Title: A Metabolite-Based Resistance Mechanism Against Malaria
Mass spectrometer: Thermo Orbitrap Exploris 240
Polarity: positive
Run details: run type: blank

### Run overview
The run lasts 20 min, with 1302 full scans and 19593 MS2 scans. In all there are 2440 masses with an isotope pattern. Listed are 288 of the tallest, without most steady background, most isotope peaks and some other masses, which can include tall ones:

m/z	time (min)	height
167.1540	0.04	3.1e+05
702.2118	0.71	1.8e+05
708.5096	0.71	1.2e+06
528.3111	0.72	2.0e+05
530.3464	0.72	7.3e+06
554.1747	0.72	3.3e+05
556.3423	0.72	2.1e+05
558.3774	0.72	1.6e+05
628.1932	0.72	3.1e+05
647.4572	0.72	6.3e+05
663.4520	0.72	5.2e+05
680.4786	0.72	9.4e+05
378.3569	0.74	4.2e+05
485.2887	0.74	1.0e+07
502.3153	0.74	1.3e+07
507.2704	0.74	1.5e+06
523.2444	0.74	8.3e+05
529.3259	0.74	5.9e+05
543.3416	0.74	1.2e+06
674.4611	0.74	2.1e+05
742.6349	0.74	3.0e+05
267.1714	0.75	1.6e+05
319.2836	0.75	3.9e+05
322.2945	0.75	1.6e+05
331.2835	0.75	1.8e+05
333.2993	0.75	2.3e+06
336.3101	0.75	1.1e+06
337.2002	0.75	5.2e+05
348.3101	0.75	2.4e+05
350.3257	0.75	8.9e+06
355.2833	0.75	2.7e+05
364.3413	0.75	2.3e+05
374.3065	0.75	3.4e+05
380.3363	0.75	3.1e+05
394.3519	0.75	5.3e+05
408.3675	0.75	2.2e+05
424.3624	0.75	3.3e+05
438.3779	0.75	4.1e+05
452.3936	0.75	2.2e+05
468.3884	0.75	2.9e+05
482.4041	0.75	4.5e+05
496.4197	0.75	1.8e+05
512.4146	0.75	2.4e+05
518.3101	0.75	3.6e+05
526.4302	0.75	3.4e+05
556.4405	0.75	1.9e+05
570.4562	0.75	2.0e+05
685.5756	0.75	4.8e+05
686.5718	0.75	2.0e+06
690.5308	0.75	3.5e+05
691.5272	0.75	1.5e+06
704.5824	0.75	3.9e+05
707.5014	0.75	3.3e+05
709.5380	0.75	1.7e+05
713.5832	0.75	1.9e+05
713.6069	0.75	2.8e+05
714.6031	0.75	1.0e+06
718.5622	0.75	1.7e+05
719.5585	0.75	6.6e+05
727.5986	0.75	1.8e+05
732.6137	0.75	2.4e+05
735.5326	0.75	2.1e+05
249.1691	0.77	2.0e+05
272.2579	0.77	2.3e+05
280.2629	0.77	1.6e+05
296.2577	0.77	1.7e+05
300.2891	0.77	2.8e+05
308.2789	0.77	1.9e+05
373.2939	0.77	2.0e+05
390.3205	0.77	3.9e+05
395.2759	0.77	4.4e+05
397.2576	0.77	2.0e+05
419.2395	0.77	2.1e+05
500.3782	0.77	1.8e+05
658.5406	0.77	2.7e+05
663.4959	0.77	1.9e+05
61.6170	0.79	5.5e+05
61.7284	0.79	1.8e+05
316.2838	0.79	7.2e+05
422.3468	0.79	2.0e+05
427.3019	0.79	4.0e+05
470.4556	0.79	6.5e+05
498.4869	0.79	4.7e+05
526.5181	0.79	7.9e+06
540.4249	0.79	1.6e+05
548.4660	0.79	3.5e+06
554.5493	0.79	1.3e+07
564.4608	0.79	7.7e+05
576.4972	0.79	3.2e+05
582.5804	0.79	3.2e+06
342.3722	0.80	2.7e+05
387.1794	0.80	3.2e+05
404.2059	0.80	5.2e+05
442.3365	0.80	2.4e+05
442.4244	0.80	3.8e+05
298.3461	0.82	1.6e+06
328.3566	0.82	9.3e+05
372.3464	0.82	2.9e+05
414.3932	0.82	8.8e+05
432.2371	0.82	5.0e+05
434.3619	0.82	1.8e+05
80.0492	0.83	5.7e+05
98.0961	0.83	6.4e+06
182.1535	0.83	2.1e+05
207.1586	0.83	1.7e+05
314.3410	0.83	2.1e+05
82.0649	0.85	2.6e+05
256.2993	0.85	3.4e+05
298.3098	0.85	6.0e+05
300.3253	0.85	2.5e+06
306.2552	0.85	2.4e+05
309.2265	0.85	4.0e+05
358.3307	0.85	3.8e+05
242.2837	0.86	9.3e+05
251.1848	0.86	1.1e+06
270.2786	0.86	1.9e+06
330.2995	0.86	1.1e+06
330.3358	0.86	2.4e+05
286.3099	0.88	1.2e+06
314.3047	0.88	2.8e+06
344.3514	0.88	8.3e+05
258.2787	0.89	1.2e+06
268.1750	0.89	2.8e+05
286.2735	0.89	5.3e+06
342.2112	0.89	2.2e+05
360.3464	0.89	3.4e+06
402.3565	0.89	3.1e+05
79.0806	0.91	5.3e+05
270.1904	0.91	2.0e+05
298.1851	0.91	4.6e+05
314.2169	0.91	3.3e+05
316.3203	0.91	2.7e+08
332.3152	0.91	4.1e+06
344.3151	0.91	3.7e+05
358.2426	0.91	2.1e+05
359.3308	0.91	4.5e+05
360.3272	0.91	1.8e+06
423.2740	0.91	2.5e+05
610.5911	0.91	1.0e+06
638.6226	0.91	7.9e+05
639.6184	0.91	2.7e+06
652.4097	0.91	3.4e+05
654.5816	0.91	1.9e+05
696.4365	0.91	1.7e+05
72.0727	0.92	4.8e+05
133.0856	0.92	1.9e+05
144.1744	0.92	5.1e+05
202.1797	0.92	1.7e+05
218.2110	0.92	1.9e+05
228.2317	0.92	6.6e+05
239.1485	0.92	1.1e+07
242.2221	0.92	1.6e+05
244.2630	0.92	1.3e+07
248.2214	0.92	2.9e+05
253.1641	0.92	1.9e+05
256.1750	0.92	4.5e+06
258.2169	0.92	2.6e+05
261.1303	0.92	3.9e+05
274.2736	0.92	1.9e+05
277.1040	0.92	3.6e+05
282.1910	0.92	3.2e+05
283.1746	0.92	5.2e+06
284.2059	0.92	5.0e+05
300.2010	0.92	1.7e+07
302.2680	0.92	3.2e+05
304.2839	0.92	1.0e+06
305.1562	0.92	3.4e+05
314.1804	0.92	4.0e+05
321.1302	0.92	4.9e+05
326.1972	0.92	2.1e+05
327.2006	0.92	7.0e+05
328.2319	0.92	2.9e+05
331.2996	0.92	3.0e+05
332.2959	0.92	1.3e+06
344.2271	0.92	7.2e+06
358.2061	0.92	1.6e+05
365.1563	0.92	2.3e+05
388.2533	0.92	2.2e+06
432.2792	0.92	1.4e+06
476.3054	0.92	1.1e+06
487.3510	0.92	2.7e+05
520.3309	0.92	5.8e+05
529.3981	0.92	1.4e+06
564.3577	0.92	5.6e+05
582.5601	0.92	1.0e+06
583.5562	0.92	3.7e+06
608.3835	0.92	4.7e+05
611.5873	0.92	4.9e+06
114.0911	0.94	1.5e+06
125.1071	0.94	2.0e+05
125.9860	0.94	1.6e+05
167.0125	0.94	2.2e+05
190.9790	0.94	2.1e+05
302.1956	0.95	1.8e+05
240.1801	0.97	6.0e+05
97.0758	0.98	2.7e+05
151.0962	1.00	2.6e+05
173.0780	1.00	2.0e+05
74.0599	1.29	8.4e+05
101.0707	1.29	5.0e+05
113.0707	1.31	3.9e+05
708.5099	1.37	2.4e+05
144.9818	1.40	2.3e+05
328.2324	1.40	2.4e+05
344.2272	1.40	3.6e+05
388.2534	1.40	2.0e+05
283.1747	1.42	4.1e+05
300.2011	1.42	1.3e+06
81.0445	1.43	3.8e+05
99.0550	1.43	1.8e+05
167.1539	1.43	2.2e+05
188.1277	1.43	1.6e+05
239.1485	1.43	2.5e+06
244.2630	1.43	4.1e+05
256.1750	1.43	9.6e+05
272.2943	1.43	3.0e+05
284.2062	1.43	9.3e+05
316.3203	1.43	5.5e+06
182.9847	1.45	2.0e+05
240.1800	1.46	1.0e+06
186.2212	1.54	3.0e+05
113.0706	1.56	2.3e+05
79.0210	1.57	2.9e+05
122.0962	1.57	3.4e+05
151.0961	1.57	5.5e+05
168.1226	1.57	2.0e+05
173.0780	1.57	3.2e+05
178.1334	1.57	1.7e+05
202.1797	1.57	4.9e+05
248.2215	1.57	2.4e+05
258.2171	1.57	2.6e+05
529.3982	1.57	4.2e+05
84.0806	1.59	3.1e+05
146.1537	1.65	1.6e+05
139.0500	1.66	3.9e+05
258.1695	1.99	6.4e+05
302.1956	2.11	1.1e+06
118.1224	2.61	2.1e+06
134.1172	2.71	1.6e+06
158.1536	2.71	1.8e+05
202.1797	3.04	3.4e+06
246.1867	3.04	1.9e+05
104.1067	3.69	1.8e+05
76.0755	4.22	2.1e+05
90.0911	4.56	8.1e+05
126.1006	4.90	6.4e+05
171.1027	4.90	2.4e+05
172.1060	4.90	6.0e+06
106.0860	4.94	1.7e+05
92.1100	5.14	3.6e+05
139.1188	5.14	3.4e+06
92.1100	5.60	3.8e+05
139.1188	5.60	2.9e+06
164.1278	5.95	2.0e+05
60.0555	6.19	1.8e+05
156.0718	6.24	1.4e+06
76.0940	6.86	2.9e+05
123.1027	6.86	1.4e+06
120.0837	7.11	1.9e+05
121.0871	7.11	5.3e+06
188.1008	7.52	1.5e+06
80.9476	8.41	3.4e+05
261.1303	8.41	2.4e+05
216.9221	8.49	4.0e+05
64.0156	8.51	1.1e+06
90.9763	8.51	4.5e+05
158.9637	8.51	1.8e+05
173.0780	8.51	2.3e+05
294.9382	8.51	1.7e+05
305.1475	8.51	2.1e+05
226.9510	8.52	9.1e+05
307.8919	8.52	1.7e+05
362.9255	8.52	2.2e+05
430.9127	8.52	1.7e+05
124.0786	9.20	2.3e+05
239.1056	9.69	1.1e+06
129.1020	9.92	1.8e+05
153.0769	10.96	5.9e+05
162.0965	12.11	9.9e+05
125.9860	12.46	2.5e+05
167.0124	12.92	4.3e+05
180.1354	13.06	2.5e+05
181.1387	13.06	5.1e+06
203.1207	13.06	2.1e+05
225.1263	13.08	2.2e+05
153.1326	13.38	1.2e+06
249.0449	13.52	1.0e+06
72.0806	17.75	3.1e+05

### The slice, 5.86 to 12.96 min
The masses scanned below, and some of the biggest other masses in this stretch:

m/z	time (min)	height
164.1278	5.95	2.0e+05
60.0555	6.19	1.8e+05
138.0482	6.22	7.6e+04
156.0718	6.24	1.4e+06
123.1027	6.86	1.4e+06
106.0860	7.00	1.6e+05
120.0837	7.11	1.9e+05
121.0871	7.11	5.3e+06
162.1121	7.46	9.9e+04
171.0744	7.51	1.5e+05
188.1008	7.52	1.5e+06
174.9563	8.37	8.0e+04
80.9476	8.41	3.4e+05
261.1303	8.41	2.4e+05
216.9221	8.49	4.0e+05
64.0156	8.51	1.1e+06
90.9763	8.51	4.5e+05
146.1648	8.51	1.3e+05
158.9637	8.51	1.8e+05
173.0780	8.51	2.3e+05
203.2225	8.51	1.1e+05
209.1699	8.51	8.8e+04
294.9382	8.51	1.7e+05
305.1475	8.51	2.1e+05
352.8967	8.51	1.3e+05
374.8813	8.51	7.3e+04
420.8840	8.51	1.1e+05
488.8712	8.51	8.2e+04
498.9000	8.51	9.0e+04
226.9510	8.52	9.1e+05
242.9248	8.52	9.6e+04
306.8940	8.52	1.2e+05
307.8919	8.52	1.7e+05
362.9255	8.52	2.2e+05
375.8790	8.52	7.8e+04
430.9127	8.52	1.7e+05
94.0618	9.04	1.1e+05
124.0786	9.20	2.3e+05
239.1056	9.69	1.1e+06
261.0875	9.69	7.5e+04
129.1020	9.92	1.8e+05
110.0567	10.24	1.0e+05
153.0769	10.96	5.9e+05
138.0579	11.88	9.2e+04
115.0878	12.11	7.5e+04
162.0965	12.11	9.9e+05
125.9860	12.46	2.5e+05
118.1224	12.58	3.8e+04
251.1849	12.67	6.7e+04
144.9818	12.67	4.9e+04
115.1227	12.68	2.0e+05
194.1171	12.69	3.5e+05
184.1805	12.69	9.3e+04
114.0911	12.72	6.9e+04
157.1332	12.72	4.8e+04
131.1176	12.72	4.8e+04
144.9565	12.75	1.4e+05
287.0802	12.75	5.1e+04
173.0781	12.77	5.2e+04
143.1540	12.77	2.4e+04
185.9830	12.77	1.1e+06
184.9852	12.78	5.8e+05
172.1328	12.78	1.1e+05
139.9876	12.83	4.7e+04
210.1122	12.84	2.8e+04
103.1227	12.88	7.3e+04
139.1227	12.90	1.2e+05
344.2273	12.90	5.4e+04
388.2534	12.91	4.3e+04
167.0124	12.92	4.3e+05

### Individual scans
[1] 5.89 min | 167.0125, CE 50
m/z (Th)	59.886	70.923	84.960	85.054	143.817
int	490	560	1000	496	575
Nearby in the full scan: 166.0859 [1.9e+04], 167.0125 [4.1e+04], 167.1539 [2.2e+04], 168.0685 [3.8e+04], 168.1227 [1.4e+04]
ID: Reads as inorganic or metal-containing ion. Estimated probability 0.65.

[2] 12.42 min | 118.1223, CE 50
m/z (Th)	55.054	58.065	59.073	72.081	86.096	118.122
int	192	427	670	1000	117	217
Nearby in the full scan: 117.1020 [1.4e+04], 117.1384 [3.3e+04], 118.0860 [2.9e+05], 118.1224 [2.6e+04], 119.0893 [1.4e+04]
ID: The ion is C6H16NO+. Estimated probability 1.00.
Assigned peaks:
- 118.122 = C6H16NO+ (precursor)
- 86.096 = C5H12N+ (CH4O lost)
- 72.081 = C4H10N+ (C2H6O lost)
- 58.065 = C3H8N+ (C3H8O lost)
- 55.054 = C4H7+
Ranked candidates for C6H16NO [M]+:
- 2-methylcholine, CC(O)C[N+](C)(C)C 10%
- not listed 90%

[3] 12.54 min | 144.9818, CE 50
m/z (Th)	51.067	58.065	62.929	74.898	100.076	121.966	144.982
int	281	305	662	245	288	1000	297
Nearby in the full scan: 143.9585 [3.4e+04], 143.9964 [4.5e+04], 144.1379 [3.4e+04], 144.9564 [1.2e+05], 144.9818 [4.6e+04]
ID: Reads as inorganic or metal-containing ion. A better scan would help confirm this. Estimated probability 0.78. The spectrum may be mixed.

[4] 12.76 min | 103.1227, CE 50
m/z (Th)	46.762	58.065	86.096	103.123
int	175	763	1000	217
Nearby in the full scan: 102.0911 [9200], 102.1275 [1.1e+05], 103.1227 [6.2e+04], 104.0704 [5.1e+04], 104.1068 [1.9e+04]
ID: Likely formula C5H14N2 ([M+H]+, ion C5H15N2+). Estimated probability 0.99.
Assigned peaks:
- 103.123 = C5H15N2+ (precursor)
- 86.096 = C5H12N+ (NH3 lost)
- 58.065 = C3H8N+ (C2H7N lost)
Ranked candidates for C5H14N2 [M+H]+:
- Dimethylaminopropylamine, CN(C)CCCN 33%
- N'-ethylpropane-1,3-diamine, CCNCCCN 4%
- not listed 63%

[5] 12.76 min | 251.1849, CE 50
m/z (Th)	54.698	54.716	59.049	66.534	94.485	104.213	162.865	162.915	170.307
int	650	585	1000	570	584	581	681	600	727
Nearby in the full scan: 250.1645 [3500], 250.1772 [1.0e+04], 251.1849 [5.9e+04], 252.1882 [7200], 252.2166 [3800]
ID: Tentative composition C12H27O5+. Some main peaks are unassigned, so the spectrum may be mixed.

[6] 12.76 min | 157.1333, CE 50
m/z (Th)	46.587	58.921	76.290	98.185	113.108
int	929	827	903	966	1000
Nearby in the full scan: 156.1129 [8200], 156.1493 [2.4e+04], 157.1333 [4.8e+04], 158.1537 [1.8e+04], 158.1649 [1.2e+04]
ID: The ion is C8H17N2O+. Some main peaks are unassigned, so the spectrum may be mixed.

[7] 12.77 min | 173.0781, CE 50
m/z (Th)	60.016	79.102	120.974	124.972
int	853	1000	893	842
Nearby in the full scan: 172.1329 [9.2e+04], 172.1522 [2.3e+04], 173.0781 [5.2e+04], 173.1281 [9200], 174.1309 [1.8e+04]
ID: The ion is C6H14NaO4+. Another ion of the same compound would help confirm this. Some main peaks are unassigned, so the spectrum may be mixed.

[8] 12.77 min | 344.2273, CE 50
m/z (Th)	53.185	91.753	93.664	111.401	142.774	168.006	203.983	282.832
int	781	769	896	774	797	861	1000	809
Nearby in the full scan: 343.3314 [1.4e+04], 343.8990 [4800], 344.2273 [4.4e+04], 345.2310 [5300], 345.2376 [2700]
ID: Tentative composition C14H34NO8+. A better scan would help confirm this. Some main peaks are unassigned, so the spectrum may be mixed.

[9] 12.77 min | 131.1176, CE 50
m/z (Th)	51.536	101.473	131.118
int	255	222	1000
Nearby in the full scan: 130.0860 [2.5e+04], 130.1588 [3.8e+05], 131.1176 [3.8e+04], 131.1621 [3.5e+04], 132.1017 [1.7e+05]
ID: The ion is C6H15N2O+. A better scan would help confirm this. The spectrum may be mixed.

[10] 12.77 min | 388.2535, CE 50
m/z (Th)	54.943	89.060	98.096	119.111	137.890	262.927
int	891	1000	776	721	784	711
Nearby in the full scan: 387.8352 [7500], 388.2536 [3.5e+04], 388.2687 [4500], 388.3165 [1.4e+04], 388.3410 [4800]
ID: Tentative composition C16H38NO9+. Some main peaks are unassigned, so the spectrum may be mixed.

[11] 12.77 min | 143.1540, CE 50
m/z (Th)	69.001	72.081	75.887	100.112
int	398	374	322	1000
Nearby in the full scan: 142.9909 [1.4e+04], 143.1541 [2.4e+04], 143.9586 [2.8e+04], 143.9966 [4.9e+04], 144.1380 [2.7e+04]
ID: Likely formula C8H18N2 ([M+H]+, ion C8H19N2+). Estimated probability 0.75. The spectrum may be mixed.
Assigned peaks:
- 100.112 = C6H14N+ (C2H5N lost)
- 72.081 = C4H10N+ (C4H9N lost)

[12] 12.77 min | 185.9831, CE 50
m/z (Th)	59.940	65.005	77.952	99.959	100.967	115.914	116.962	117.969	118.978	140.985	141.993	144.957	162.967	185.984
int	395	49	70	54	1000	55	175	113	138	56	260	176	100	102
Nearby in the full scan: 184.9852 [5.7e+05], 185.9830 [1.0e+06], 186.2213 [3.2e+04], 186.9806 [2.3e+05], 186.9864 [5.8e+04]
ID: Reads as inorganic or metal-containing ion. Estimated probability 0.80.

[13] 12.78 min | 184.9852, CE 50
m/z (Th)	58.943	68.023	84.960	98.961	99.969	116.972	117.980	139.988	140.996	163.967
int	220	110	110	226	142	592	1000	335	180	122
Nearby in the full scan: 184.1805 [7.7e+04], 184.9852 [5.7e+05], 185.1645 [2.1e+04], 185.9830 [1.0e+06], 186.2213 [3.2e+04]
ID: Reads as inorganic or metal-containing ion. Estimated probability 0.80.

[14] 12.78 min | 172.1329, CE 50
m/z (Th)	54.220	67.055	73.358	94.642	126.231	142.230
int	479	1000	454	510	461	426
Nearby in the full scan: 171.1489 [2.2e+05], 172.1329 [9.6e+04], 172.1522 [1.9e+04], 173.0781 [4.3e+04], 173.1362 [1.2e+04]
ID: The ion is C9H18NO2+. A better scan would help confirm this. Some main peaks are unassigned, so the spectrum may be mixed.

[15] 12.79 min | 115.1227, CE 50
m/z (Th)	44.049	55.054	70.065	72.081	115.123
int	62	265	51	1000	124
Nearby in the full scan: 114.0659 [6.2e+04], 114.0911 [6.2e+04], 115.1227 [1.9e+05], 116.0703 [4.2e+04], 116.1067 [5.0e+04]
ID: Likely formula C6H14N2 ([M+H]+, ion C6H15N2+). Estimated probability 0.74.
Assigned peaks:
- 115.123 = C6H15N2+ (precursor)
- 72.081 = C4H10N+ (C2H5N lost)
- 70.065 = C4H8N+ (C2H7N lost)
- 55.054 = C4H7+ (C2H8N2 lost)
- 44.049 = C2H6N+ (C4H9N lost)
Ranked candidates for C6H14N2 [M+H]+:
- 2,4,5-trimethylimidazolidine, CC1NC(C)C(C)N1 5%
- 2-methyl-1,3-diazepane, CC1NCCCCN1 4%
- N'-ethenylbutane-1,4-diamine, C=CNCCCCN 4%
- 2-(aziridin-1-yl)-2-methylpropan-1-amine, CC(C)(CN)N1CC1 3%
- not listed 84%

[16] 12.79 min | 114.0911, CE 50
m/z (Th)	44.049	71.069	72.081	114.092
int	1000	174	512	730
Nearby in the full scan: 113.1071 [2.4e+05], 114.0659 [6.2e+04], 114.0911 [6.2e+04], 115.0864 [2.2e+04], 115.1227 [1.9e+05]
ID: Likely formula C6H11NO ([M+H]+, ion C6H12NO+). Estimated probability 0.80. The spectrum may be mixed.
Assigned peaks:
- 114.092 = C6H12NO+ (precursor)
- 72.081 = C4H10N+ (C2H2O lost)
- 44.049 = C2H6N+ (C4H6O lost)

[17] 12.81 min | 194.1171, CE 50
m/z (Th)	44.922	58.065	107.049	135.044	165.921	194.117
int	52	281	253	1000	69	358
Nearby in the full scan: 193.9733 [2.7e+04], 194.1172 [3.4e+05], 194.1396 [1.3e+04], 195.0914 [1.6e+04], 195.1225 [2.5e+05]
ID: Mass differences fit C3H9N to 135.044.

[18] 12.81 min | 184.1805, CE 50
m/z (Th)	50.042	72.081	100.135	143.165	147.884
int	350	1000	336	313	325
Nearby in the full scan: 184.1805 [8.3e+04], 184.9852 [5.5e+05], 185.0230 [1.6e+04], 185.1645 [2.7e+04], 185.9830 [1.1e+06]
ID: Tentative composition C10H22N3+. Some main peaks are unassigned, so the spectrum may be mixed.

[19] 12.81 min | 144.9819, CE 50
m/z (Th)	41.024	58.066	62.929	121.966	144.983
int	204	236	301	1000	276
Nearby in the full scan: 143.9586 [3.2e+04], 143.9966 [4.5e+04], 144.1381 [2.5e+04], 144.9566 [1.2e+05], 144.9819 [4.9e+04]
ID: Reads as inorganic or metal-containing ion. Estimated probability 0.65. The spectrum may be mixed.

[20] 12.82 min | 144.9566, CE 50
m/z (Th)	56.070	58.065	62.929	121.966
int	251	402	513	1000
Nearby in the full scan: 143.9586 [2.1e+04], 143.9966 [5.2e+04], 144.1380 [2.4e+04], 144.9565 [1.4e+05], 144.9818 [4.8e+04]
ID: Reads as inorganic or metal-containing ion. Estimated probability 0.80.

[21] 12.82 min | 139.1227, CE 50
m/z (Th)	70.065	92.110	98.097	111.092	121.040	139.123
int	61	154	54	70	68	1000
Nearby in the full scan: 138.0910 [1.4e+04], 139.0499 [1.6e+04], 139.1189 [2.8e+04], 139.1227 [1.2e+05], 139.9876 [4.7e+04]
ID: The ion is C8H15N2+.

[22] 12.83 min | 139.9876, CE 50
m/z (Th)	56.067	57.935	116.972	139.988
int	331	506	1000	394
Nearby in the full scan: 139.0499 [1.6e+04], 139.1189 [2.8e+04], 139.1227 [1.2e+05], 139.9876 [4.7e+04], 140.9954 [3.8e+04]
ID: Reads as inorganic or metal-containing ion. A better scan would help confirm this. Estimated probability 0.78.

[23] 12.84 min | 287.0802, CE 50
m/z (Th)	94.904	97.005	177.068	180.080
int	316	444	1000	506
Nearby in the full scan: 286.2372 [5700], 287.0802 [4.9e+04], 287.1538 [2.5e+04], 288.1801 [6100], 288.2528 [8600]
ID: Tentatively CCC1(COP(C)(=O)OC)COP(C)(=O)OC1 (C9H20O6P2, [M+H]+). A better scan would help confirm this. Estimated probability 0.51.
Assigned peaks:
- 177.068 = C7H14O3P+
- 97.005 = CH6O3P+
Ranked candidates for C9H20O6P2 [M+H]+:
- CCC1(COP(C)(=O)OC)COP(C)(=O)OC1 51%
- not listed 49%

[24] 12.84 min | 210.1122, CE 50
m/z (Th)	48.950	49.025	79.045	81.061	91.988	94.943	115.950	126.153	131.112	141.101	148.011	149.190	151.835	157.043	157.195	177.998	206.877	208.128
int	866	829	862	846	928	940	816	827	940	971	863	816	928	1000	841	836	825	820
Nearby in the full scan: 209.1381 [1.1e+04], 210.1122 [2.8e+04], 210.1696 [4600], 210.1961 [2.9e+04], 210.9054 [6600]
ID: Tentative composition C11H16NO3+. Some main peaks are unassigned, so the spectrum may be mixed. The spectrum may be mixed.

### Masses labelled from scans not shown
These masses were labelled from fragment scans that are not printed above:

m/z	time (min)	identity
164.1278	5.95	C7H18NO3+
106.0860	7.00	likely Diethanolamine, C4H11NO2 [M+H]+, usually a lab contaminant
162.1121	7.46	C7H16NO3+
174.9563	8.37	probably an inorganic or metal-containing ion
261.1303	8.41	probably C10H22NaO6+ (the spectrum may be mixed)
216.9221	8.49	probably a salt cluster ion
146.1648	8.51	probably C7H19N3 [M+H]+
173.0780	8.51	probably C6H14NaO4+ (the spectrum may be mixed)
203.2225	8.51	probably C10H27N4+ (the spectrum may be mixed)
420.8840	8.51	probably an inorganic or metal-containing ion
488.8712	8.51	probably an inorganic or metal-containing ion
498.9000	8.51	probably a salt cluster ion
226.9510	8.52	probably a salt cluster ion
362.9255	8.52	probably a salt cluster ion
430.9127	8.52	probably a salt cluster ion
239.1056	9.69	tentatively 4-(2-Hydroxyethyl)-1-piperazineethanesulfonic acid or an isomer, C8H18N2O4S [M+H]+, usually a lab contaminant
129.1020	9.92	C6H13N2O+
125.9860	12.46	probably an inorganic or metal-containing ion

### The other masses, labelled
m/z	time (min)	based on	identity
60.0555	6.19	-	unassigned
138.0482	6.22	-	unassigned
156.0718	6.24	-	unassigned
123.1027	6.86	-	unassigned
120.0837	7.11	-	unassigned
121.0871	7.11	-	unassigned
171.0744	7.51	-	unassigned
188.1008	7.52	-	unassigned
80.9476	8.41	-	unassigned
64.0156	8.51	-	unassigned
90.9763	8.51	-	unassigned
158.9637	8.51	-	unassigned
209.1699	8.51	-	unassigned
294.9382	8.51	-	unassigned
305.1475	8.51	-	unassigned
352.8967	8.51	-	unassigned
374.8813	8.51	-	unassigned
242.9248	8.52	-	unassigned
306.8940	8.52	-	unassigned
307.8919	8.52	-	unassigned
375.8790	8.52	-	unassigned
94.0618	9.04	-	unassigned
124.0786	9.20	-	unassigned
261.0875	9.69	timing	probably [M+Na]+ of the molecule that gives 239.1056 (C8H18N2O4S), usually a lab contaminant
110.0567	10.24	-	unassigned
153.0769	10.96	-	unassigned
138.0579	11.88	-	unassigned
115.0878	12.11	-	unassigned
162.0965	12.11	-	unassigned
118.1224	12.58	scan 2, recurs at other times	C6H16NO+ (perhaps background, or a peak's tail)
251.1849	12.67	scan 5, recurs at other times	tentatively C12H27O5+ (the spectrum may be mixed) (perhaps background, or a peak's tail)
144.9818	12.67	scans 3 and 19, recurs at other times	probably an inorganic or metal-containing ion (perhaps background, or a peak's tail)
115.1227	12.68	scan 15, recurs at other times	probably C6H14N2 [M+H]+ (perhaps background, or a peak's tail)
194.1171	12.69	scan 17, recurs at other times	unassigned (perhaps background, or a peak's tail)
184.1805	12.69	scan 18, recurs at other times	tentatively C10H22N3+ (the spectrum may be mixed) (perhaps background, or a peak's tail)
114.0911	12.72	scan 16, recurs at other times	probably C6H11NO [M+H]+ (the spectrum may be mixed) (perhaps background, or a peak's tail)
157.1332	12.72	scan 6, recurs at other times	probably C8H17N2O+ (the spectrum may be mixed) (perhaps background, or a peak's tail)
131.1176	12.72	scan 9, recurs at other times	probably C6H15N2O+ (the spectrum may be mixed) (perhaps background, or a peak's tail)
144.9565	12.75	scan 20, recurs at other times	probably an inorganic or metal-containing ion (perhaps background, or a peak's tail)
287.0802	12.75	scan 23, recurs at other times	tentatively CCC1(COP(C)(=O)OC)COP(C)(=O)OC1, C9H20O6P2 [M+H]+, usually a lab contaminant (perhaps background, or a peak's tail)
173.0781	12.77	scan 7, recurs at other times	probably C6H14NaO4+ (the spectrum may be mixed) (perhaps background, or a peak's tail)
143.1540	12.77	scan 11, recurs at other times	probably C8H18N2 [M+H]+ (the spectrum may be mixed) (perhaps background, or a peak's tail)
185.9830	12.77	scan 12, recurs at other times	probably an inorganic or metal-containing ion (perhaps background, or a peak's tail)
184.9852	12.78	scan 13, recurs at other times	probably an inorganic or metal-containing ion (perhaps background, or a peak's tail)
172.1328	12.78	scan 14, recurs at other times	probably C9H18NO2+ (the spectrum may be mixed) (perhaps background, or a peak's tail)
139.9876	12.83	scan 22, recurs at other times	probably an inorganic or metal-containing ion (perhaps background, or a peak's tail)
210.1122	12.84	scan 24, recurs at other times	tentatively C11H16NO3+ (the spectrum may be mixed) (perhaps background, or a peak's tail)
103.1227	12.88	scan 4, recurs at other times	probably C5H14N2 [M+H]+ (perhaps background, or a peak's tail)
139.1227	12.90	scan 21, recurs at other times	probably C8H15N2+ (perhaps background, or a peak's tail)
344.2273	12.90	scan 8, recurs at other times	tentatively C14H34NO8+ (the spectrum may be mixed) (perhaps background, or a peak's tail)
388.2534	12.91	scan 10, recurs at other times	tentatively C16H38NO9+ (the spectrum may be mixed) (perhaps background, or a peak's tail)
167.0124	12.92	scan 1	probably an inorganic or metal-containing ion

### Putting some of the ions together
- At 9.69 min, 2 masses probably come from one molecule, tentatively 4-(2-Hydroxyethyl)-1-piperazineethanesulfonic acid or an isomer (C8H18N2O4S), usually a lab contaminant: 239.1056 [M+H]+ and 261.0875 [M+Na]+.